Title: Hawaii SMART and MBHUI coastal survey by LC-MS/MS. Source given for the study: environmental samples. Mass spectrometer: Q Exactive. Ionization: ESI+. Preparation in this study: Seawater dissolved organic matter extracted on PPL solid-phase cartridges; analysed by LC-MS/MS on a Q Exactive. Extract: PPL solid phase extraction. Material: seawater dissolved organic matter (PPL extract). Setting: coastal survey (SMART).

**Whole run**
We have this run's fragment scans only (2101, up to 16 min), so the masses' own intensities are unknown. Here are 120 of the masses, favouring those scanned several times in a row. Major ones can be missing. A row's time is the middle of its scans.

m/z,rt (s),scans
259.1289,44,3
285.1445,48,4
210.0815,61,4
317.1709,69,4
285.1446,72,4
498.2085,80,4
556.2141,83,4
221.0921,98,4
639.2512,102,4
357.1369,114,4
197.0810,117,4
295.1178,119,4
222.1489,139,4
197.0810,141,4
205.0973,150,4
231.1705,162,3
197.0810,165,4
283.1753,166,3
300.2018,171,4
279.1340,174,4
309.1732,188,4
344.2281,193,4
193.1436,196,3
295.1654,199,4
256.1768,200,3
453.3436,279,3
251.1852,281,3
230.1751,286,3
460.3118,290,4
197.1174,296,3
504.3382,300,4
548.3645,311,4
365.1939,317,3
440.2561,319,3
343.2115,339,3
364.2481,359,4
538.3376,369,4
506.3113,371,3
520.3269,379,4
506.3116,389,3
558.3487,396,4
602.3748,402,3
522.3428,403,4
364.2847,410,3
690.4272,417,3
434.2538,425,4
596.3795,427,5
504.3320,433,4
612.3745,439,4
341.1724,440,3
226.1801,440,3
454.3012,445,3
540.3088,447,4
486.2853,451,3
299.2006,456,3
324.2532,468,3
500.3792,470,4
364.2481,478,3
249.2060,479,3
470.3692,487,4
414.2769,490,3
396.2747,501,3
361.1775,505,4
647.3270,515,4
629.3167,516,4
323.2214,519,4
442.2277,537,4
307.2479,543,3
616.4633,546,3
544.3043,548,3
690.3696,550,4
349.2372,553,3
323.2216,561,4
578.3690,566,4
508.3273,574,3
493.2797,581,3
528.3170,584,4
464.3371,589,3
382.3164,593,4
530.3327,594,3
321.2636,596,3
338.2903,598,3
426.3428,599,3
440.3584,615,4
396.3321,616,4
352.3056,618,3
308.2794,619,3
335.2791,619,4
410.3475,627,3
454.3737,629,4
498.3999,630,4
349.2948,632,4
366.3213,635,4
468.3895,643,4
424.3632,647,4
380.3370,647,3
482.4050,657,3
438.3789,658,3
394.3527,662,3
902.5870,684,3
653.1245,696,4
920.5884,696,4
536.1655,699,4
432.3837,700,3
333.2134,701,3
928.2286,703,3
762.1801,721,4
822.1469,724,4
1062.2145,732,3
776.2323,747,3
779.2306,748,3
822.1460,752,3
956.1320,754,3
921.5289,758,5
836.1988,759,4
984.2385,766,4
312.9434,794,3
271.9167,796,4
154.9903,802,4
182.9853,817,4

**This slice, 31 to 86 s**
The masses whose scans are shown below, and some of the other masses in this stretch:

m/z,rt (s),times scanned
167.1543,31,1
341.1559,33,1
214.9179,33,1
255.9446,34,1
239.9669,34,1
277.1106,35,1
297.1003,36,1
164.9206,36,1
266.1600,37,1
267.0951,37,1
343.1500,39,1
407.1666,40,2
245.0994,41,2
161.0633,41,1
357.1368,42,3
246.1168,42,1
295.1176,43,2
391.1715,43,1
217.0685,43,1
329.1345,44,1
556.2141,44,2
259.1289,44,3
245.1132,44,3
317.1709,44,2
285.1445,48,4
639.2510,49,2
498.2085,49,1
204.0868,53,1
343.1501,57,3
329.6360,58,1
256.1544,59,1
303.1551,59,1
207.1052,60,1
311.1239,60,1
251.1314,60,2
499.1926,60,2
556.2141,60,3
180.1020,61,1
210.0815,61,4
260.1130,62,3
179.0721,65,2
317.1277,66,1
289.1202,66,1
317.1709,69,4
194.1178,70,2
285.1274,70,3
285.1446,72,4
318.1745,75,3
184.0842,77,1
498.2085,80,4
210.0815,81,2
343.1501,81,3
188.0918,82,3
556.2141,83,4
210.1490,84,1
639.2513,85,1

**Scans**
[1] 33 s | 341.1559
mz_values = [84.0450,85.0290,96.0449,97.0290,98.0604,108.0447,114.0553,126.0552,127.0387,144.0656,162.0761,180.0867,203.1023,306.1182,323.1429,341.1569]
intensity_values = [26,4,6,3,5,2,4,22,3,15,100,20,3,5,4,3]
C12H25N2O9+; most likely C12H24N2O9 as [M+H]+. No structure assigned.
Peak assignments: 341.1569: precursor; 306.1182: C12H20NO8+ loss of H2O + NH3; 180.0867: C6H14NO5+ loss of C6H11NO4; 162.0761: C6H12NO4+ loss of C6H13NO5; 144.0656: C6H10NO3+ loss of C6H15NO6; 126.0552: C6H8NO2+; 98.0604: C5H8NO+; 96.0449: C5H6NO+; 85.0290: C4H5O2+; 84.0450: C4H6NO+

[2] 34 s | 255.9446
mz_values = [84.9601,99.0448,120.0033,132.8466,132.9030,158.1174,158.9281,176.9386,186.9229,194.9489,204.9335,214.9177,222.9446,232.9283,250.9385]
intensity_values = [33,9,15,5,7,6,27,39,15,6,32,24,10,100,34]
Reads as inorganic or metal-containing ion.

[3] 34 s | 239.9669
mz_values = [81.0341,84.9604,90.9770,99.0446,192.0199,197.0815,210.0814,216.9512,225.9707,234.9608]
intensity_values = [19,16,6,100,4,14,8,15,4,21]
Reads as inorganic or metal-containing ion. This scan alone may not settle the call.

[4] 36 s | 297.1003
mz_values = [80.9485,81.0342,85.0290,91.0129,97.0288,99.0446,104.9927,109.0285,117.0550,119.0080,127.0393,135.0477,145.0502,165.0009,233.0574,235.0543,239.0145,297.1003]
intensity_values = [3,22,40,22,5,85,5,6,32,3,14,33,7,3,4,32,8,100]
Precursor loses C6H10O5 to 135.0477. Candidate ion formulas, none certain: C11H21O7S+ 0.64. The first would be C11H20O7S as [M+H]+. Assuming C11H21O7S+: fragment formulas: 145.0502 C6H9O4+, 135.0477 C5H11O2S+, 127.0393 C6H7O3+, 117.0550 C5H9O3+, 109.0285 C6H5O2+, 99.0446 C5H7O2+, 97.0288 C5H5O2+, 85.0290 C4H5O2+, 81.0342 C5H5O+. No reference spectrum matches.

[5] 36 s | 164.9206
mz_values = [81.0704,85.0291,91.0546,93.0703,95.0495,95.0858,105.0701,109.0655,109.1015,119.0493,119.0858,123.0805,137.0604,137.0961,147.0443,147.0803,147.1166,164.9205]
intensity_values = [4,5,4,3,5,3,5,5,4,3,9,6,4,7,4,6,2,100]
No confident formula. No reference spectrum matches.

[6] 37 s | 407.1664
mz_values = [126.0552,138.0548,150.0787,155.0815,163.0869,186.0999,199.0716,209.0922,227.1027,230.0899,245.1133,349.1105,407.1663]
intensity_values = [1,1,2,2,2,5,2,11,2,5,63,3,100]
C16H27N2O10+; most likely C16H26N2O10 as [M+H]+. No structure assigned.
Peak assignments: 407.1663: precursor; 245.1133: C10H17N2O5+ loss of C6H10O5; 209.0922: C10H13N2O3+ loss of C6H14O7
Chance of each structure for C16H26N2O10 [M+H]+: COC1=C(NCC(=O)O)CC(O)(COC2C(CO)OC(O)C(O)C2O)CC1=N (in silico): 0.12; none of these: 0.88

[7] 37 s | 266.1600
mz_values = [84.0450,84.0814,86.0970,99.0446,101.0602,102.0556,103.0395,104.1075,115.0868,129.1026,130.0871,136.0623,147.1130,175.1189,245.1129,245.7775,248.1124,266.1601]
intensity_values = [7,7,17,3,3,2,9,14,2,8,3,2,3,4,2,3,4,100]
Precursor loses C6H10O5 to 104.1075, C6H12O6 to 86.0970. Candidate ion formulas, none certain: C11H24NO6+ 0.55. Assuming C11H24NO6+: peaks explained: 103.0395 C4H7O3+, 101.0602 C5H9O2+, 99.0446 C5H7O2+. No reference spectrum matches.

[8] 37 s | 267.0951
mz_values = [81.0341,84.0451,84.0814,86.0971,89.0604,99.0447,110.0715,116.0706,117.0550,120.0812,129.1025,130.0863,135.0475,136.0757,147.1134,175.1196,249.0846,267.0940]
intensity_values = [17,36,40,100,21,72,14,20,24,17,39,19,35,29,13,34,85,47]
Best structure, with high confidence: palythine, COC1C(=N)CC(O)(CO)CC1=NCC(=O)O (C10H16N2O5, [M+Na]+). Likely class: Carboxylic acids and derivatives. Another ion of the same compound would help confirm this.
Peak assignments: 267.0940: precursor; 249.0846: C10H14N2NaO4+ loss of H2O; 147.1134: C6H15N2O2+ loss of C4HNaO3; 136.0757: C8H10NO+ loss of C2H6NNaO4; 130.0863: C6H12NO2+ loss of C4H4NNaO3; 129.1025: C6H13N2O+ loss of C4H3NaO4; 120.0812: C8H10N+ loss of C2H6NNaO5; 117.0550: C5H9O3+ loss of C5H7N2NaO2; 116.0706: C5H10NO2+ loss of C5H6NNaO3; 99.0447: C5H7O2+ loss of C5H9N2NaO3; 89.0604: C4H9O2+ loss of C6H7N2NaO3; 86.0971: C5H12N+ loss of C5H4NNaO5; 84.0814: C5H10N+ loss of C5H6NNaO5; 84.0451: C4H6NO+ loss of C6H10NNaO4; 81.0341: C5H5O+ loss of C5H11N2NaO4

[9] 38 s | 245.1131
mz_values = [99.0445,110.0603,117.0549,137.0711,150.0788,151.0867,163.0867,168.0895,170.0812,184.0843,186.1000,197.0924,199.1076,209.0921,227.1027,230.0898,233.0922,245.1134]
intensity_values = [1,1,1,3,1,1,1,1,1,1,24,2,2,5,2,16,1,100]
The ion is C10H17N2O5+. Likely class: Carboxylic acids and derivatives.
Peak assignments: 245.1134: precursor; 230.0898: C9H14N2O5+•; 227.1027: C10H15N2O4+ loss of H2O; 209.0921: C10H13N2O3+ loss of 2 H2O; 199.1076: C9H15N2O3+ loss of CH2O2; 197.0924: C9H13N2O3+ loss of CH4O2; 170.0812: C8H12NO3+ loss of C2H5NO2; 151.0867: C8H11N2O+ loss of C2H6O4; 137.0711: C7H9N2O+ loss of C3H8O4; 117.0549: C5H9O3+ loss of C5H8N2O2

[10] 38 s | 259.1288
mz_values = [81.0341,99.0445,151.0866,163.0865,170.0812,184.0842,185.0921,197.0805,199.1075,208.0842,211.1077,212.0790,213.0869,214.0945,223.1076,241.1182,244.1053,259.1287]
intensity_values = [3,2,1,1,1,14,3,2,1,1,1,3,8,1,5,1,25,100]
C11H19N2O5+; most likely C11H18N2O5 as [M+H]+. No structure assigned.
Peak assignments: 259.1287: precursor; 244.1053: C10H16N2O5+•; 241.1182: C11H17N2O4+ loss of H2O; 223.1076: C11H15N2O3+ loss of 2 H2O; 213.0869: C9H13N2O4+ loss of C2H6O; 212.0790: C9H12N2O4+•; 211.1077: C10H15N2O3+ loss of CH4O2; 199.1075: C9H15N2O3+ loss of C2H4O2; 197.0805: C10H13O4+ loss of CH6N2O; 185.0921: C8H13N2O3+ loss of C3H6O2; 184.0842: C8H12N2O3+•; 170.0812: C8H12NO3+ loss of C3H7NO2; 163.0865: C9H11N2O+; 151.0866: C8H11N2O+ loss of C3H8O4; 99.0445: C5H7O2+ loss of C6H12N2O3; 81.0341: C5H5O+ loss of C6H14N2O4
Chance of each structure for C11H18N2O5 [M+H]+: aplysiapalythine C, CN=C1CC(O)(CO)CC(NCC(=O)O)=C1OC: 0.29; COC1=C(NC=C(O)CO)CC(O)(CO)CC1=N (in silico): 0.06; none of these: 0.65

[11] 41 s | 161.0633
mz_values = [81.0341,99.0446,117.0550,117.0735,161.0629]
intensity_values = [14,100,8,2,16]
The ion is C7H13O2S+. Another ion of the same compound would help confirm this.
Peak assignments: 161.0629: precursor; 99.0446: C5H7O2+ loss of C2H6S; 81.0341: C5H5O+

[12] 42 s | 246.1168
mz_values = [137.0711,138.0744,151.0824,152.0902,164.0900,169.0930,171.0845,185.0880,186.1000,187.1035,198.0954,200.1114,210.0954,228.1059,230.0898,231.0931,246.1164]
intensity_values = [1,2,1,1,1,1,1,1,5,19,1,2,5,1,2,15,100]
Ion formula probably C10H17N2O5+. The selected precursor is its M+1 isotope peak.

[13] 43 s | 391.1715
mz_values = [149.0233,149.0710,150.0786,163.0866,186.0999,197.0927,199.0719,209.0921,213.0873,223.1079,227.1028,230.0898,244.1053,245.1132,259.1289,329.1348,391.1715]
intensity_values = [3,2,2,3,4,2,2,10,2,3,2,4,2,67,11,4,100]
C16H27N2O9+; most likely C16H26N2O9 as [M+H]+. No structure assigned.
Peak assignments: 391.1715: precursor; 329.1348: C14H21N2O7+ loss of C2H6O2; 259.1289: C11H19N2O5+ loss of C5H8O4; 245.1132: C10H17N2O5+ loss of C6H10O4; 223.1079: C11H15N2O3+ loss of C5H12O6; 209.0921: C10H13N2O3+ loss of C6H14O6; 163.0866: C9H11N2O+; 149.0233: C8H5O3+

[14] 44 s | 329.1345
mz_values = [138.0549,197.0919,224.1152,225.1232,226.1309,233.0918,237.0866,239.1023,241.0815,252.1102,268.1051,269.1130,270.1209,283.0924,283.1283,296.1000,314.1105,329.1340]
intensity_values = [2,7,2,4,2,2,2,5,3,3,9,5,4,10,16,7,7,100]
The ion is C14H21N2O7+. Likely class: Carboxylic acids and derivatives.
Peak assignments: 329.1340: precursor; 283.0924: C12H15N2O6+ loss of C2H6O; 270.1209: C12H18N2O5+•; 269.1130: C12H17N2O5+ loss of C2H4O2; 268.1051: C12H16N2O5+•; 252.1102: C12H16N2O4+•; 239.1023: C11H15N2O4+ loss of C3H6O3; 237.0866: C11H13N2O4+ loss of C3H8O3; 233.0918: C12H13N2O3+; 226.1309: C11H18N2O3+•; 225.1232: C11H17N2O3+ loss of C3H4O4; 224.1152: C11H16N2O3+•; 197.0919: C9H13N2O3+ loss of C5H8O4; 138.0549: C7H8NO2+ loss of C7H13NO5

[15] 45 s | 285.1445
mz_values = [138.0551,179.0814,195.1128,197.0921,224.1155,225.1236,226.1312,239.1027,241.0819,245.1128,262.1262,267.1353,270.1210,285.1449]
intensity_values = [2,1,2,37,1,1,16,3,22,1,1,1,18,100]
Level 2: Palythene | C13H20N2O5 | [M+H]+ | CC=CNC1=C(OC)C(=NCC(=O)O)CC(O)(CO)C1 The isomer CCC=NC1=C(OC)C(=NCC(=O)O)CC(O)(CO)C1 fits about as well. Class: Organic acids and derivatives > Carboxylic acids and derivatives.
Peak assignments: 285.1449: precursor; 270.1210: C12H18N2O5+•; 267.1353: C13H19N2O4+ loss of H2O; 241.0819: C10H13N2O5+ loss of C3H8; 239.1027: C11H15N2O4+ loss of C2H6O; 226.1312: C11H18N2O3+•; 197.0921: C9H13N2O3+ loss of C4H8O2; 195.1128: C10H15N2O2+ loss of C3H6O3; 179.0814: C9H11N2O2+ loss of C4H10O3; 138.0551: C7H8NO2+ loss of C6H13NO3

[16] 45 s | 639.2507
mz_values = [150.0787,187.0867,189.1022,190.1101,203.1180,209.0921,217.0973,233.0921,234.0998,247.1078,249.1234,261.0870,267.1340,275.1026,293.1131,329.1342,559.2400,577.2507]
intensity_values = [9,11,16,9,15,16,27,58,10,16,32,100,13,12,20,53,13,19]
Formula only (level 4): C35H37F3N2O4S, [M+H]+.
Peak assignments: 577.2507: C34H36F3N2OS+ loss of CH2O3; 559.2400: C34H34F3N2S+ loss of CH4O4; 217.0973: C12H13N2O2+; 203.1180: C12H15N2O+; 189.1022: C11H13N2O+; 187.0867: C11H11N2O+

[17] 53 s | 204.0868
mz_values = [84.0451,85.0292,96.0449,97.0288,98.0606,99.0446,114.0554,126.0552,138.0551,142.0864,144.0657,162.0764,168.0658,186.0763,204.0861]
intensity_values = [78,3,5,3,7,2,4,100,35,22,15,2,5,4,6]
Level 2: N-acetylglucosamine | C8H15NO6 | [M+H-H2O]+ | CC(=O)NC1C(O)OC(CO)C(O)C1O. Belongs to Organic oxygen compounds > Organooxygen compounds.
Peak assignments: 204.0861: precursor; 186.0763: C8H12NO4+ loss of H2O; 168.0658: C8H10NO3+ loss of 2 H2O; 144.0657: C6H10NO3+ loss of C2H4O2; 138.0551: C7H8NO2+; 126.0552: C6H8NO2+ loss of C2H6O3; 114.0554: C5H8NO2+ loss of C3H6O3; 99.0446: C5H7O2+ loss of C3H7NO3; 98.0606: C5H8NO+ loss of C3H6O4; 97.0288: C5H5O2+ loss of C3H9NO3; 96.0449: C5H6NO+ loss of C3H8O4; 85.0292: C4H5O2+ loss of C4H9NO3; 84.0451: C4H6NO+ loss of C4H8O4

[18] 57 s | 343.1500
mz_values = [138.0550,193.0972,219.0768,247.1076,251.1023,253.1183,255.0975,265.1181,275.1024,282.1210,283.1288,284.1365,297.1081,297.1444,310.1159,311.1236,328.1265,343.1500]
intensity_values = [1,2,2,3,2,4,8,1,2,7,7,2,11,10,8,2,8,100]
C15H23N2O7+; most likely C15H22N2O7 as [M+H]+. No structure assigned. Likely class: Carboxylic acids and derivatives.
Peak assignments: 343.1500: precursor; 328.1265: C14H20N2O7+•; 310.1159: C14H18N2O6+•; 297.1444: C14H21N2O5+ loss of CH2O2; 297.1081: C13H17N2O6+ loss of C2H6O; 284.1365: C13H20N2O5+•; 283.1288: C13H19N2O5+ loss of C2H4O2; 282.1210: C13H18N2O5+•; 275.1024: C14H15N2O4+; 265.1181: C13H17N2O4+ loss of C2H6O3; 255.0975: C11H15N2O5+ loss of C4H8O2; 253.1183: C12H17N2O4+ loss of C3H6O3; 251.1023: C12H15N2O4+ loss of C3H8O3; 247.1076: C13H15N2O3+; 193.0972: C10H13N2O2+ loss of C5H10O5; 138.0550: C7H8NO2+

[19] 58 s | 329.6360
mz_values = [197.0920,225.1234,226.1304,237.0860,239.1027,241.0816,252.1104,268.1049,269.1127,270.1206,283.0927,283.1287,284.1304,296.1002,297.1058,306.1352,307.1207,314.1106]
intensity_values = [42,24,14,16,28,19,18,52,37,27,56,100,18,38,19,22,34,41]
No confident formula. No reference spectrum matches.

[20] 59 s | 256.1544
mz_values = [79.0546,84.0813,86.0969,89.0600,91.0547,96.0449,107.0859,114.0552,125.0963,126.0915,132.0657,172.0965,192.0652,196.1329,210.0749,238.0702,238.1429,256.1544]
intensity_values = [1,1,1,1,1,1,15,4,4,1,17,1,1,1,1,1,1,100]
The ion is C13H22NO4+.
Peak assignments: 256.1544: precursor; 196.1329: C11H18NO2+ loss of C2H4O2; 132.0657: C5H10NO3+ loss of C8H12O; 125.0963: C8H13O+ loss of C5H9NO3; 114.0552: C5H8NO2+ loss of C8H14O2; 107.0859: C8H11+ loss of C5H11NO4; 79.0546: C6H7+ loss of C7H15NO4

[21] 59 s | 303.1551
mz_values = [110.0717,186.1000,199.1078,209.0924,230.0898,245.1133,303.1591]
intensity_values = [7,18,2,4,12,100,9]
Ion formula probably C13H23N2O6+.
Peak assignments: 303.1591: precursor; 245.1133: C10H17N2O5+ loss of C3H6O; 230.0898: C9H14N2O5+•
Chance of each structure for C13H22N2O6 [M+H]+: Palythinol, COC1=C(NCC(=O)O)CC(O)(CO)CC1=NC(C)CO: 0.45; none of these: 0.55

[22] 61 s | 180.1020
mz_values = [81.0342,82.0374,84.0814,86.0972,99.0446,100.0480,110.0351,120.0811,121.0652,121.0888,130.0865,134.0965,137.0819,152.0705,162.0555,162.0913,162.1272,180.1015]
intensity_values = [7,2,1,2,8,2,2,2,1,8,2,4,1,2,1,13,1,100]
C10H14NO2+; most likely C10H13NO2 as [M+H]+. No structure assigned.
Peak assignments: 180.1015: precursor; 162.0913: C10H12NO+ loss of H2O; 152.0705: C8H10NO2+ loss of C2H4; 134.0965: C9H12N+ loss of CH2O2; 130.0865: C6H12NO2+ loss of C4H2; 121.0888: C8H11N+•; 121.0652: C8H9O+ loss of C2H5NO; 120.0811: C8H10N+ loss of C2H4O2; 99.0446: C5H7O2+ loss of C5H7N; 84.0814: C5H10N+ loss of C5H4O2; 81.0342: C5H5O+ loss of C5H9NO

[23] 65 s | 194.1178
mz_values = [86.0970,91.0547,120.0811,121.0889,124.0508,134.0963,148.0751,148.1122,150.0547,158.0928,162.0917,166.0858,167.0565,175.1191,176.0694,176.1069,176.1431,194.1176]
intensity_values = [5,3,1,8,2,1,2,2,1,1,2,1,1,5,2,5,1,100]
C11H16NO2+; most likely C11H15NO2 as [M+H]+. No structure assigned.
Peak assignments: 194.1176: precursor; 176.1069: C11H14NO+ loss of H2O; 166.0858: C9H12NO2+ loss of C2H4; 162.0917: C10H12NO+ loss of CH4O; 150.0547: C8H8NO2+ loss of C3H8; 148.1122: C10H14N+ loss of CH2O2; 148.0751: C9H10NO+ loss of C2H6O; 134.0963: C9H12N+ loss of C2H4O2; 121.0889: C8H11N+•; 120.0811: C8H10N+ loss of C3H6O2; 91.0547: C7H7+ loss of C4H9NO2; 86.0970: C5H12N+ loss of C6H4O2

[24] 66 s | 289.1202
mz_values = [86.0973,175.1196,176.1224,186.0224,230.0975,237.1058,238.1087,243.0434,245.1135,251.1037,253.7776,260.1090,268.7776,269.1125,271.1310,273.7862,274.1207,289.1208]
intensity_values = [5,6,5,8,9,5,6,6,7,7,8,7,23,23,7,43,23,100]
No confident formula. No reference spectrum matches.

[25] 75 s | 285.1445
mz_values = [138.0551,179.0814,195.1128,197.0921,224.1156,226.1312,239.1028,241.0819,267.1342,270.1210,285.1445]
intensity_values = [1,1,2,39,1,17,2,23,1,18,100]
[M+H]+ of Palythene (C13H20N2O5); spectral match. CC=CNC1=C(OC)C(=NCC(=O)O)CC(O)(CO)C1 Ambiguous: CCC=NC1=C(OC)C(=NCC(=O)O)CC(O)(CO)C1 fits too. Compound class: Carboxylic acids and derivatives.
Peak assignments: 285.1445: precursor; 270.1210: C12H18N2O5+•; 267.1342: C13H19N2O4+ loss of H2O; 241.0819: C10H13N2O5+ loss of C3H8; 239.1028: C11H15N2O4+ loss of C2H6O; 226.1312: C11H18N2O3+•; 197.0921: C9H13N2O3+ loss of C4H8O2; 195.1128: C10H15N2O2+ loss of C3H6O3; 179.0814: C9H11N2O2+ loss of C4H10O3; 138.0551: C7H8NO2+ loss of C6H13NO3

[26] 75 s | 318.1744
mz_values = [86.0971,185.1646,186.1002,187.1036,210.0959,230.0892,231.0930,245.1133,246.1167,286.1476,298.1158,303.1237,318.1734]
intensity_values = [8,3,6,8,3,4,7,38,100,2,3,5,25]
Ion formula probably C14H25N2O6+. The selected precursor is its M+1 isotope peak.

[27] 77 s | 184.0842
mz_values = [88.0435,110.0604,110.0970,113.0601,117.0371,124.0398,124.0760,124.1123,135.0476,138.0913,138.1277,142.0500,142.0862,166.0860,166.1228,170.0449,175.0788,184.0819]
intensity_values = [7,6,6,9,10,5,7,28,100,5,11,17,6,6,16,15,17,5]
Small ions: 142.0862 C7H12NO2+, 142.0500 C6H8NO3+, 124.0760 C7H10NO+, 124.0398 C6H6NO2+, 113.0601 C6H9O2+, 110.0970 C7H12N+, 110.0604 C6H8NO+. No confident formula. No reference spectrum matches.

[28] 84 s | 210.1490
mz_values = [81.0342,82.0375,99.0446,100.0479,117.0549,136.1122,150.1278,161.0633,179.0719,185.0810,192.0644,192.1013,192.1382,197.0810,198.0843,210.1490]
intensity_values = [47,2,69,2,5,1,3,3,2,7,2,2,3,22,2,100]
The ion is C12H20NO2+.
Peak assignments: 210.1490: precursor; 150.1278: C10H16N+ loss of C2H4O2; 99.0446: C5H7O2+ loss of C7H13N; 81.0342: C5H5O+ loss of C7H15NO

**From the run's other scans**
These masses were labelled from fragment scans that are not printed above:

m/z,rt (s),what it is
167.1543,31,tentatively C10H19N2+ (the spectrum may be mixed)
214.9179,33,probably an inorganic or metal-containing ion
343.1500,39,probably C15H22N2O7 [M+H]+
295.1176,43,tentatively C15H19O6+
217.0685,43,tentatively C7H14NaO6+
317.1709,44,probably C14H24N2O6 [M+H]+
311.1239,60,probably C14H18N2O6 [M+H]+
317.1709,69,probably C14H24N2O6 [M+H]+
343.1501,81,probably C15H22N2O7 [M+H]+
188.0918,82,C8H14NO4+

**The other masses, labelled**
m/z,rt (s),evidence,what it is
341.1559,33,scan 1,probably C12H24N2O9 [M+H]+
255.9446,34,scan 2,probably an inorganic or metal-containing ion
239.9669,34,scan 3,probably an inorganic or metal-containing ion
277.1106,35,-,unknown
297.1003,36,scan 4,unknown
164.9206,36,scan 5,unknown
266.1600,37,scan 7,unknown
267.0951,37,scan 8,"likely palythine, C10H16N2O5 [M+Na]+"
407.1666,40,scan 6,probably C16H26N2O10 [M+H]+
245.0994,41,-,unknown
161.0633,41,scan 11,probably C7H13O2S+
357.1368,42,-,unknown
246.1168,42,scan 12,perhaps an isotope peak of C10H17N2O5+
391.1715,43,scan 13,probably C16H26N2O9 [M+H]+
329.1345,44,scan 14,C14H21N2O7+
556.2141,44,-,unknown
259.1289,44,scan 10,probably C11H18N2O5 [M+H]+
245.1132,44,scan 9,C10H17N2O5+
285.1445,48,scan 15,"putatively Palythene or an isomer, C13H20N2O5 [M+H]+"
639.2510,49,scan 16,probably C35H37F3N2O4S [M+H]+
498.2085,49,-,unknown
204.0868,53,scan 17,"putatively N-acetylglucosamine, C8H15NO6 [M+H-H2O]+"
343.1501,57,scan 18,probably C15H22N2O7 [M+H]+
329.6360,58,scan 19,unknown
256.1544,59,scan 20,C13H22NO4+
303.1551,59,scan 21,tentatively C13H23N2O6+
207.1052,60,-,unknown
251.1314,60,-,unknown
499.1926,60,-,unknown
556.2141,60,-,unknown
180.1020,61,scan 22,probably C10H13NO2 [M+H]+
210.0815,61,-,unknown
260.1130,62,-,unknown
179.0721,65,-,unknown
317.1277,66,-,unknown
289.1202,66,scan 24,unknown
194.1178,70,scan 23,probably C11H15NO2 [M+H]+
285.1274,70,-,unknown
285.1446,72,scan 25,"putatively Palythene or an isomer, C13H20N2O5 [M+H]+"
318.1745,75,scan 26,perhaps an isotope peak of C14H25N2O6+
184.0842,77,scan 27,unknown
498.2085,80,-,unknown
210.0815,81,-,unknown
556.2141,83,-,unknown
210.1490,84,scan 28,C12H20NO2+
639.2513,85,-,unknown